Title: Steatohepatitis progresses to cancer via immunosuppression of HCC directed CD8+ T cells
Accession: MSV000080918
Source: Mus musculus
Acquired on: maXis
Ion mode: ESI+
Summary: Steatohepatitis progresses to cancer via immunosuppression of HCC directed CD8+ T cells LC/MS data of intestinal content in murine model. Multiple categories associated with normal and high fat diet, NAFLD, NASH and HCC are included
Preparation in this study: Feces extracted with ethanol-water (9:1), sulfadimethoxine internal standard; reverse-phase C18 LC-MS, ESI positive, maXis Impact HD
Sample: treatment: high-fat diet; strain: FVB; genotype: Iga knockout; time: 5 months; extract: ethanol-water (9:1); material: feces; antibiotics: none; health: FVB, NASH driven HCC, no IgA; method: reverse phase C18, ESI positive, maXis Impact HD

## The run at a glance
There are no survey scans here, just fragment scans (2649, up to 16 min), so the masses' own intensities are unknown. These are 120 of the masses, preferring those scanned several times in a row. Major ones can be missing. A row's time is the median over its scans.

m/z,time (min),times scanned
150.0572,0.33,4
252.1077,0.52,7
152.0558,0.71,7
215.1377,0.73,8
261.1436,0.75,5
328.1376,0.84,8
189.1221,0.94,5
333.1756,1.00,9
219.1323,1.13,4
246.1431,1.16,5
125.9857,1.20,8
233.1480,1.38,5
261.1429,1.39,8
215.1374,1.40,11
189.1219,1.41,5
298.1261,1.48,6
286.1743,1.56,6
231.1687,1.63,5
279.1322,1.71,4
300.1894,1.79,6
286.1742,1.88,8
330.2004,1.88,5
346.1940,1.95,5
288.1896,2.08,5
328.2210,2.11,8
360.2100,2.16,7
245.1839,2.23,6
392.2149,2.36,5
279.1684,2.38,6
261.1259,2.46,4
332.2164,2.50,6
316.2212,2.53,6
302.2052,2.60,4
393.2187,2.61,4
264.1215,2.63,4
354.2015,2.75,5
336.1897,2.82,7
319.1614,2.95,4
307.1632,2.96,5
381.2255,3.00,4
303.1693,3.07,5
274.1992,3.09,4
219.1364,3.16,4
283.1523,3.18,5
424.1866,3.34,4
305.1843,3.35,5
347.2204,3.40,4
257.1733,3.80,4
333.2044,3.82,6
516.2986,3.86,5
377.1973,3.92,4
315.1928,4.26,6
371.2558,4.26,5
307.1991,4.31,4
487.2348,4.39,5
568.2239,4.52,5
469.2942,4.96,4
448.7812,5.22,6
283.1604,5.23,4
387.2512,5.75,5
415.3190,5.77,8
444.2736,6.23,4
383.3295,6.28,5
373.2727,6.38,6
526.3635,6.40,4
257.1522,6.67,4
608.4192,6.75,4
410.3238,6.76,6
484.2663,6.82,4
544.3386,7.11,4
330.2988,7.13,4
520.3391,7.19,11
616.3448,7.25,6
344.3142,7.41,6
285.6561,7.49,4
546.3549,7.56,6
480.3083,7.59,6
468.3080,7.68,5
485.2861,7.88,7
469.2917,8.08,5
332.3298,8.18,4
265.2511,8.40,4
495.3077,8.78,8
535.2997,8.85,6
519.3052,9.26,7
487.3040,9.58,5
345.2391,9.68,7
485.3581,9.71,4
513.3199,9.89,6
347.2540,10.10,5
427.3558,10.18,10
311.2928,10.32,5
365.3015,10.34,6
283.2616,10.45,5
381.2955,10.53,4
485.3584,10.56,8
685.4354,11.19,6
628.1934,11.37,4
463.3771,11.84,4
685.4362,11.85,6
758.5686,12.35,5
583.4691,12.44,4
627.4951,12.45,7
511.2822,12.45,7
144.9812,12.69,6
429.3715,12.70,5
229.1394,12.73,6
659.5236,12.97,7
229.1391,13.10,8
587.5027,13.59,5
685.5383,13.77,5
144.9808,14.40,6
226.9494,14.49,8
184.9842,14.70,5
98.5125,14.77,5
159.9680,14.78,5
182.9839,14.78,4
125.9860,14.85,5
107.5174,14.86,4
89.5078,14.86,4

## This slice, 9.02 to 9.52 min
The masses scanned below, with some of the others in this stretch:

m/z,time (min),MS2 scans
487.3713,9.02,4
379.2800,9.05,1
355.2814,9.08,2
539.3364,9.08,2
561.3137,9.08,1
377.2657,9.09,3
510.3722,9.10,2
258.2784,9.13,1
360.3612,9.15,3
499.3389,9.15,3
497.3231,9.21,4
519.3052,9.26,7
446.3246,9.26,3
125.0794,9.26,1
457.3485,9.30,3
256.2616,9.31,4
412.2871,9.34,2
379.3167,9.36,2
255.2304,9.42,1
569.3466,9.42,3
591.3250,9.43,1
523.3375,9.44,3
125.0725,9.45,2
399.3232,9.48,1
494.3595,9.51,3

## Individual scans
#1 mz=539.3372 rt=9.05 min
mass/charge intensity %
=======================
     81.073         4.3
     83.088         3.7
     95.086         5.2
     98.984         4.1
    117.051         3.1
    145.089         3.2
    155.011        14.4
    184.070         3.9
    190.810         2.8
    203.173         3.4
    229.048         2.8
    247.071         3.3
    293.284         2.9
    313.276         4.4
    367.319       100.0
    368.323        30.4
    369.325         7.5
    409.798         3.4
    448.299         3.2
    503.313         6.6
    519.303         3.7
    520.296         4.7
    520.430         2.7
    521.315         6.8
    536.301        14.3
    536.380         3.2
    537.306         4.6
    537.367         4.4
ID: A weak lead: LPG 20:1, C26H51O9P, [M+H]+. A better scan would help confirm this. (p = 0.55).
Fragment ions:
- m/z 503.313 C26H48O7P+ loss of 2 H2O
- m/z 367.319 C23H43O3+
- m/z 313.276 C19H37O3+
- m/z 98.984 H4O4P+
- m/z 95.086 C7H11+

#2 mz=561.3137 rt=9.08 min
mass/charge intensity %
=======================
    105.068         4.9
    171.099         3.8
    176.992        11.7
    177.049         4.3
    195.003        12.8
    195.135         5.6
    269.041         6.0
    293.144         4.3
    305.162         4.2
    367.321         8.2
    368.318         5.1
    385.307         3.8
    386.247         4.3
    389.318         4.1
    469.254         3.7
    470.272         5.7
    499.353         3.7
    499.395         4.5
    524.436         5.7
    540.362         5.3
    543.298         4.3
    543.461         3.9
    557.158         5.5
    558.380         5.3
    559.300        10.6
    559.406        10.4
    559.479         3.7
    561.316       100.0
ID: A weak lead: LPG 20:1, C26H51O9P, [M+Na]+. This ion alone may not settle the call. (p = 0.60).
Fragment ions:
- m/z 561.316 C26H51NaO9P+ precursor
- m/z 543.298 C26H49NaO8P+ loss of H2O
- m/z 389.318 C22H46O3P+
- m/z 367.321 C23H43O3+
- m/z 195.135 C10H20NaO2+
- m/z 176.992 C3H7NaO5P+

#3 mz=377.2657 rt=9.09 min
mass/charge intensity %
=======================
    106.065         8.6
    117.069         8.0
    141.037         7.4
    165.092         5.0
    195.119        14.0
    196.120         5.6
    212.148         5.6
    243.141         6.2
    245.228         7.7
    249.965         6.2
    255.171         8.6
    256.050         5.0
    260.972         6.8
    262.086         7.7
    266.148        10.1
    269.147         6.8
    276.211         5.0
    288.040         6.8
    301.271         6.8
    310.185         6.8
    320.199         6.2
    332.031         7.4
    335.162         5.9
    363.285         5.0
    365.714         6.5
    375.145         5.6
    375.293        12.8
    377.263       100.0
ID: Ion formula probably C21H38NaO4+. A better scan would help confirm this.

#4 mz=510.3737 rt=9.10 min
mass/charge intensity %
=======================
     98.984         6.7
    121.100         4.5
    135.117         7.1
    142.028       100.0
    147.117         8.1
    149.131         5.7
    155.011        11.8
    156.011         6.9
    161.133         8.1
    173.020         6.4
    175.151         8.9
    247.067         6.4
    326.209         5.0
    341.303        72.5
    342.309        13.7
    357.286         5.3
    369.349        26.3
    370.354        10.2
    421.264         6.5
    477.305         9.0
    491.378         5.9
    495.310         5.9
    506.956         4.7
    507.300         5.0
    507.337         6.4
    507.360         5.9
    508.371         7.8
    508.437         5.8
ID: Tentatively CC(C)CCCC(C)C1CCC2C3CC=C4CC(OP(=O)(O)OCCN)CCC4(C)C3CCC12C or a related isomer (C29H52NO4P, [M+H]+). A better scan would help confirm this. (p = 0.61).
Possible structures (probability):
- CC(C)CCCC(C)C1CCC2C3CC=C4CC(OP(=O)(O)OCCN)CCC4(C)C3CCC12C as [M+H]+, p=15%
- CC(C)CCCC(C)C1CCC2C3CC=C4CC(OP5(=O)OCCO5)CCC4(C)C3CCC12C as [M+NH4]+, p=3%
- not listed, p=82%
Fragment ions:
- m/z 369.349 C27H45+
- m/z 161.133 C12H17+
- m/z 149.131 C11H17+
- m/z 147.117 C11H15+
- m/z 135.117 C10H15+
- m/z 121.100 C9H13+
- m/z 98.984 H4O4P+

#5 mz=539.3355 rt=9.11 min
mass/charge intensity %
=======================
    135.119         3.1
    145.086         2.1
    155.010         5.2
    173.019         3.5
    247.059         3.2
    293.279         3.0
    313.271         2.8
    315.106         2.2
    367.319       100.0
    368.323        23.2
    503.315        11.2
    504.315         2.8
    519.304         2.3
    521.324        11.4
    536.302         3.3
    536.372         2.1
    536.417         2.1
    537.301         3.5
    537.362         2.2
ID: A weak lead: LPG 20:1, C26H51O9P, [M+H]+. (p = 0.64).
Fragment ions:
- m/z 521.324 C26H50O8P+ loss of H2O
- m/z 503.315 C26H48O7P+ loss of 2 H2O
- m/z 367.319 C23H43O3+
- m/z 155.010 C3H8O5P+

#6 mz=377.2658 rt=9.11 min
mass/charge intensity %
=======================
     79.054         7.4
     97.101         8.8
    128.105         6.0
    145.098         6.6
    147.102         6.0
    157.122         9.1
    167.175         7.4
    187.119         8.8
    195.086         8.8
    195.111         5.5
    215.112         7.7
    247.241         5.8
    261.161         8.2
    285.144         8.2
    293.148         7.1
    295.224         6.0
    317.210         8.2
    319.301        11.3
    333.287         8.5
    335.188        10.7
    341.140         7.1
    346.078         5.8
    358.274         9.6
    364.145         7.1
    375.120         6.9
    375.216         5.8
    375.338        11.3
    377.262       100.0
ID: Ion formula probably C21H38NaO4+. A better scan would help confirm this.

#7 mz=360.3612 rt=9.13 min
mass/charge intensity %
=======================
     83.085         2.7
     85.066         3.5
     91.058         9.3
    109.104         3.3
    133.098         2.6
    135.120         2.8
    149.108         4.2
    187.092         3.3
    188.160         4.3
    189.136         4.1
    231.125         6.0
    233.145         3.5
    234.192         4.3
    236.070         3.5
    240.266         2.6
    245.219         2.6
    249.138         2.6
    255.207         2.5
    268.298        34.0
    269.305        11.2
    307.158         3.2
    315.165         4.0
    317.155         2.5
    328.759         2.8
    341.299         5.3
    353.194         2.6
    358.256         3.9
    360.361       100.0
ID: Tentatively Cetalkonium, CCCCCCCCCCCCCCCC[N+](C)(C)Cc1ccccc1 or a related isomer (C25H46N, [M]+).

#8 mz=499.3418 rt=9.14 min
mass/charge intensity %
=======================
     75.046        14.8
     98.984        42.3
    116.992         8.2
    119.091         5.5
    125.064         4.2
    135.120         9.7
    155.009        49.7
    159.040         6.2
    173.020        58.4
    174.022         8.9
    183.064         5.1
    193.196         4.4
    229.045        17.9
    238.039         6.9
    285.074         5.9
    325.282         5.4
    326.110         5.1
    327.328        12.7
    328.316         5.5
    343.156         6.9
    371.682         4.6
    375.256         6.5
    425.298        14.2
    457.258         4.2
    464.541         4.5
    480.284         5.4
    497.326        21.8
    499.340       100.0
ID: A weak lead: LPG O-18:0, C24H51O8P, [M+H]+. (p = 0.56).
Fragment ions:
- m/z 499.340 C24H52O8P+ precursor
- m/z 425.298 C21H46O6P+ loss of C3H6O2
- m/z 327.328 C21H43O2+
- m/z 229.045 C6H14O7P+
- m/z 193.196 C14H25+
- m/z 183.064 C9H11O4+
- m/z 173.020 C3H10O6P+
- m/z 159.040 C3H12O5P+
- m/z 155.009 C3H8O5P+
- m/z 98.984 H4O4P+

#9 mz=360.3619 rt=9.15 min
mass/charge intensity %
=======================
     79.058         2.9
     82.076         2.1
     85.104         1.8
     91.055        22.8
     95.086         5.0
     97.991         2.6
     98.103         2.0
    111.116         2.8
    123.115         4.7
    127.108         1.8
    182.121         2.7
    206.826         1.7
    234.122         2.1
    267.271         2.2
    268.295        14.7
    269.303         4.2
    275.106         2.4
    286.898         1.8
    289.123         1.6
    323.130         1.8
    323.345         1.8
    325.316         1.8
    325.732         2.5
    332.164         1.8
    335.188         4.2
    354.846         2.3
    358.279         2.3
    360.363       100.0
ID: Tentatively Cetalkonium, CCCCCCCCCCCCCCCC[N+](C)(C)Cc1ccccc1 or a related isomer (C25H46N, [M]+).

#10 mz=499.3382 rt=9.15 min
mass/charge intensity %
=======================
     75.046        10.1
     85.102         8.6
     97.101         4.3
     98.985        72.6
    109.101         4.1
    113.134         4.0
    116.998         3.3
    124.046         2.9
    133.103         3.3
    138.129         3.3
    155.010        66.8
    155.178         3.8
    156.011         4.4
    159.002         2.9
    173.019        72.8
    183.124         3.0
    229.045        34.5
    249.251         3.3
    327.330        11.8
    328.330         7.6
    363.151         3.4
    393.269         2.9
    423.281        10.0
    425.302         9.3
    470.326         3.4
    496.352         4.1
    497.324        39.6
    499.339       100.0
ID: A weak lead: LPG O-18:0, C24H51O8P, [M+H]+. (p = 0.59).
Fragment ions:
- m/z 499.339 C24H52O8P+ precursor
- m/z 425.302 C21H46O6P+ loss of C3H6O2
- m/z 423.281 C21H44O6P+ loss of C3H8O2
- m/z 229.045 C6H14O7P+
- m/z 173.019 C3H10O6P+
- m/z 155.178 C11H23+
- m/z 109.101 C8H13+
- m/z 98.985 H4O4P+
- m/z 97.101 C7H13+
- m/z 85.102 C6H13+

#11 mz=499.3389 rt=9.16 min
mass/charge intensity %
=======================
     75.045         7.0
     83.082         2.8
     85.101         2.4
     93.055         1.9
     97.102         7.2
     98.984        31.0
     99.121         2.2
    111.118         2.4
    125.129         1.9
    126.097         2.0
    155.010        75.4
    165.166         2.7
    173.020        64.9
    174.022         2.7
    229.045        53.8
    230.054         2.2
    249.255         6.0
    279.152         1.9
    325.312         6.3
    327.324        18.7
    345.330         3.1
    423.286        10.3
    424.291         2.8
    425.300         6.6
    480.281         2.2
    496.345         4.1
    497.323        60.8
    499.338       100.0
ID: A weak lead: LPG O-18:0, C24H51O8P, [M+H]+. (p = 0.60).
Fragment ions:
- m/z 499.338 C24H52O8P+ precursor
- m/z 425.300 C21H46O6P+ loss of C3H6O2
- m/z 423.286 C21H44O6P+ loss of C3H8O2
- m/z 327.324 C21H43O2+
- m/z 325.312 C21H41O2+
- m/z 249.255 C18H33+
- m/z 229.045 C6H14O7P+
- m/z 173.020 C3H10O6P+
- m/z 155.010 C3H8O5P+
- m/z 98.984 H4O4P+
- m/z 97.102 C7H13+
- m/z 75.045 C3H7O2+

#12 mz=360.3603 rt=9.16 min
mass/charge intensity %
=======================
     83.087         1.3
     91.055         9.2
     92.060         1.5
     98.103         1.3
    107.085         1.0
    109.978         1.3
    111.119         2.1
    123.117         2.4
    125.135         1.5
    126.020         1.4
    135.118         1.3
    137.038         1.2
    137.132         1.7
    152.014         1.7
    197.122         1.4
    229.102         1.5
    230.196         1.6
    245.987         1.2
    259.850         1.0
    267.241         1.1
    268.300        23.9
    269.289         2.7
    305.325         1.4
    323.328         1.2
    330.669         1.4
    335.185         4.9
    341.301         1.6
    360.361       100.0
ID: Tentatively Cetalkonium, CCCCCCCCCCCCCCCC[N+](C)(C)Cc1ccccc1 or a related isomer (C25H46N, [M]+). (p = 0.61).
Fragment ions:
- m/z 360.361 C25H46N+ precursor
- m/z 268.300 C18H38N+ loss of C7H8
- m/z 137.132 C10H17+
- m/z 123.117 C9H15+
- m/z 107.085 C8H11+
- m/z 91.055 C7H7+
- m/z 83.087 C6H11+

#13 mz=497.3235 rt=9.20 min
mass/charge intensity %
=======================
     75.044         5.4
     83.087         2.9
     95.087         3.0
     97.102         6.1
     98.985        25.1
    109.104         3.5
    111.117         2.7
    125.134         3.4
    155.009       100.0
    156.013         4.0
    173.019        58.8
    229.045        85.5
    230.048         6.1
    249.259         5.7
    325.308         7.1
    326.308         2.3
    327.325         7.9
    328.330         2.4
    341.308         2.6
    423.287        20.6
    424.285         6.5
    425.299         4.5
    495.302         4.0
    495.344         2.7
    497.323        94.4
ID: Likely the lipid LPG O-18:1 (C24H49O8P, [M+H]+). (p = 0.89).
Fragment ions:
- m/z 497.323 C24H50O8P+ precursor
- m/z 425.299 C21H46O6P+ loss of C3H4O2
- m/z 423.287 C21H44O6P+ loss of C3H6O2
- m/z 327.325 C21H43O2+
- m/z 325.308 C21H41O2+
- m/z 249.259 C18H33+
- m/z 229.045 C6H14O7P+
- m/z 173.019 C3H10O6P+
- m/z 155.009 C3H8O5P+
- m/z 98.985 H4O4P+
- m/z 97.102 C7H13+
- m/z 75.044 C3H7O2+

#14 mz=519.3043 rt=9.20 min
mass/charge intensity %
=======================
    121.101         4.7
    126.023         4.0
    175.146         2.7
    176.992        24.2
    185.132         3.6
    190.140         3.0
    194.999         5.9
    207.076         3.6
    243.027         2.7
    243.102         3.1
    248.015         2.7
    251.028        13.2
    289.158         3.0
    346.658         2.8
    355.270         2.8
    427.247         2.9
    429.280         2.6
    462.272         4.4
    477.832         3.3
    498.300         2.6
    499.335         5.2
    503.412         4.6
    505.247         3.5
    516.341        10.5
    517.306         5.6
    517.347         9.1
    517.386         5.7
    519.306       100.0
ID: Appears at about the same time as scan 13, and the two masses fit one molecule, C24H49O8P, as [M+H]+ there and [M+Na]+ here. So this ion is probably C24H49NaO8P+.

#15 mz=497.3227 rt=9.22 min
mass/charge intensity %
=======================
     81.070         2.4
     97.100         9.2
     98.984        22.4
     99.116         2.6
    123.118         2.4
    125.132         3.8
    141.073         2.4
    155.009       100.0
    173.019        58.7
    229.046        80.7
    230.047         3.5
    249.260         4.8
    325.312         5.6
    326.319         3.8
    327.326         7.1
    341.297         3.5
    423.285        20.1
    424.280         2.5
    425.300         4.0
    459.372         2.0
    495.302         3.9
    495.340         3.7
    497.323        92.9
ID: Likely the lipid LPG O-18:1 (C24H49O8P, [M+H]+). (p = 0.89).
Fragment ions:
- m/z 497.323 C24H50O8P+ precursor
- m/z 423.285 C21H44O6P+ loss of C3H6O2
- m/z 327.326 C21H43O2+
- m/z 325.312 C21H41O2+
- m/z 173.019 C3H10O6P+
- m/z 155.009 C3H8O5P+
- m/z 98.984 H4O4P+
- m/z 97.100 C7H13+

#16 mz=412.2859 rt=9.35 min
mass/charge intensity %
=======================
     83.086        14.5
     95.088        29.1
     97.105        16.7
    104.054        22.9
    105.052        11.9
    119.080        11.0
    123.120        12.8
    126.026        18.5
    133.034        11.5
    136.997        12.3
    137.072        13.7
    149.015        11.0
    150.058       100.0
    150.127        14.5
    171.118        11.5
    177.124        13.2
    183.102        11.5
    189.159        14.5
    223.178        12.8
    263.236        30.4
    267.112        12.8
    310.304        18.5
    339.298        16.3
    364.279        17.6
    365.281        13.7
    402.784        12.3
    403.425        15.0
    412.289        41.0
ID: A weak lead: FA 18:2 amide of methionine, C23H41NO3S, [M+H]+.

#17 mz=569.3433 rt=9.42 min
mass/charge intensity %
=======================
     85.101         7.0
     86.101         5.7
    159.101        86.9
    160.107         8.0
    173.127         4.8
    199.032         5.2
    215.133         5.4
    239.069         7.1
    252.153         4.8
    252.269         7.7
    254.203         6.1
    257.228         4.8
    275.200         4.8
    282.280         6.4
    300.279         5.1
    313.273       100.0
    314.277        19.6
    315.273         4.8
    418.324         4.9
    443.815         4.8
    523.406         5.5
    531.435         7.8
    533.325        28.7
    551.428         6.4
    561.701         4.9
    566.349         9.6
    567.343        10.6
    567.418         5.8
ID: Likely formula C27H53O10P ([M+H]+, ion C27H54O10P+). (p = 0.89).
Fragment ions:
- m/z 533.325 C27H50O8P+ loss of 2 H2O
- m/z 313.273 C19H37O3+
- m/z 275.200 C18H27O2+
- m/z 257.228 C19H29+
- m/z 159.101 C8H15O3+
- m/z 85.101 C6H13+

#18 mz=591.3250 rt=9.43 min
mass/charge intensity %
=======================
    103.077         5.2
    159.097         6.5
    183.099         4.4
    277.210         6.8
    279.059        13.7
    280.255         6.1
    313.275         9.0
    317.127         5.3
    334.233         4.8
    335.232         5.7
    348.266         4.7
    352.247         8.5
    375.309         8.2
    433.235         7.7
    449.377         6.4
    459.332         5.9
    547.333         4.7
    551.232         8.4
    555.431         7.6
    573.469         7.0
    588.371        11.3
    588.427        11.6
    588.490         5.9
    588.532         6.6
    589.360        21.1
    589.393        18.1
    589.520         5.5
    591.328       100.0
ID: Elutes with scan 17, and the two masses fit one molecule, C27H53O10P, as [M+H]+ there and [M+Na]+ here. That would make the ion C27H53NaO10P+.

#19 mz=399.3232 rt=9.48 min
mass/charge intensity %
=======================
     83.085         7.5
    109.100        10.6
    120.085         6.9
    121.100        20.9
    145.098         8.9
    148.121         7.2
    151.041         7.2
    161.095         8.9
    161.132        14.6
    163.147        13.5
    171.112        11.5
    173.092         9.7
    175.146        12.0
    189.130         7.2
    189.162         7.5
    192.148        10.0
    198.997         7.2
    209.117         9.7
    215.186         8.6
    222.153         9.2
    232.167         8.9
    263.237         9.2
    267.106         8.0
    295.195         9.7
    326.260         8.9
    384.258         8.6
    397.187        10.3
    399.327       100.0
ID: Ion formula probably C27H43O2+.

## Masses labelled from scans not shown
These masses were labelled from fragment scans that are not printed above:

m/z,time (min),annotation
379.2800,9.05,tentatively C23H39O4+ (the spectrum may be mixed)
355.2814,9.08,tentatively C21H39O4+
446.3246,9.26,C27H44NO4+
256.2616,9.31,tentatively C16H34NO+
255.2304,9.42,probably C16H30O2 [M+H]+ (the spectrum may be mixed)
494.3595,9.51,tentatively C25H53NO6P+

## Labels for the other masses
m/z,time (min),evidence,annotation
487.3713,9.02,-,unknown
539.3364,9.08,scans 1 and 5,"tentatively LPG 20:1, C26H51O9P [M+H]+"
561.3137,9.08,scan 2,"tentatively LPG 20:1, C26H51O9P [M+Na]+"
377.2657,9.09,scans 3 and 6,tentatively C21H38NaO4+
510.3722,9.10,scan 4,"tentatively CC(C)CCCC(C)C1CCC2C3CC=C4CC(OP(=O)(O)OCCN)CCC4(C)C3CCC12C or an isomer, C29H52NO4P [M+H]+"
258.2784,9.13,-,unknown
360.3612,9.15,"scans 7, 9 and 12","tentatively Cetalkonium or an isomer, C25H46N [M]+, usually a lab contaminant"
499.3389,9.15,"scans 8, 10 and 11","tentatively LPG O-18:0, C24H51O8P [M+H]+"
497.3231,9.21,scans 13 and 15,"likely LPG O-18:1, C24H49O8P [M+H]+"
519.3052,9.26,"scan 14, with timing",probably [M+Na]+ of the molecule that gives 497.3231 (likely LPG O-18:1)
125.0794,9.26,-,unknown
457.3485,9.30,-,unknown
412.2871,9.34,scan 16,"tentatively FA 18:2 amide of methionine, C23H41NO3S [M+H]+"
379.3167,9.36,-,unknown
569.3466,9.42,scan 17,probably C27H53O10P [M+H]+
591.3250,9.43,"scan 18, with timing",probably [M+Na]+ of the molecule that gives 569.3466 (C27H53O10P)
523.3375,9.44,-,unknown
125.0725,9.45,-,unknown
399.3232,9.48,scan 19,tentatively C27H43O2+

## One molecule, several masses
- At 9.21 min, 2 masses probably come from one molecule, likely LPG O-18:1 (C24H49O8P): 497.3231 [M+H]+ and 519.3052 [M+Na]+.
- At 9.42 min, 2 masses probably come from one molecule, C27H53O10P: 569.3466 [M+H]+ and 591.3250 [M+Na]+.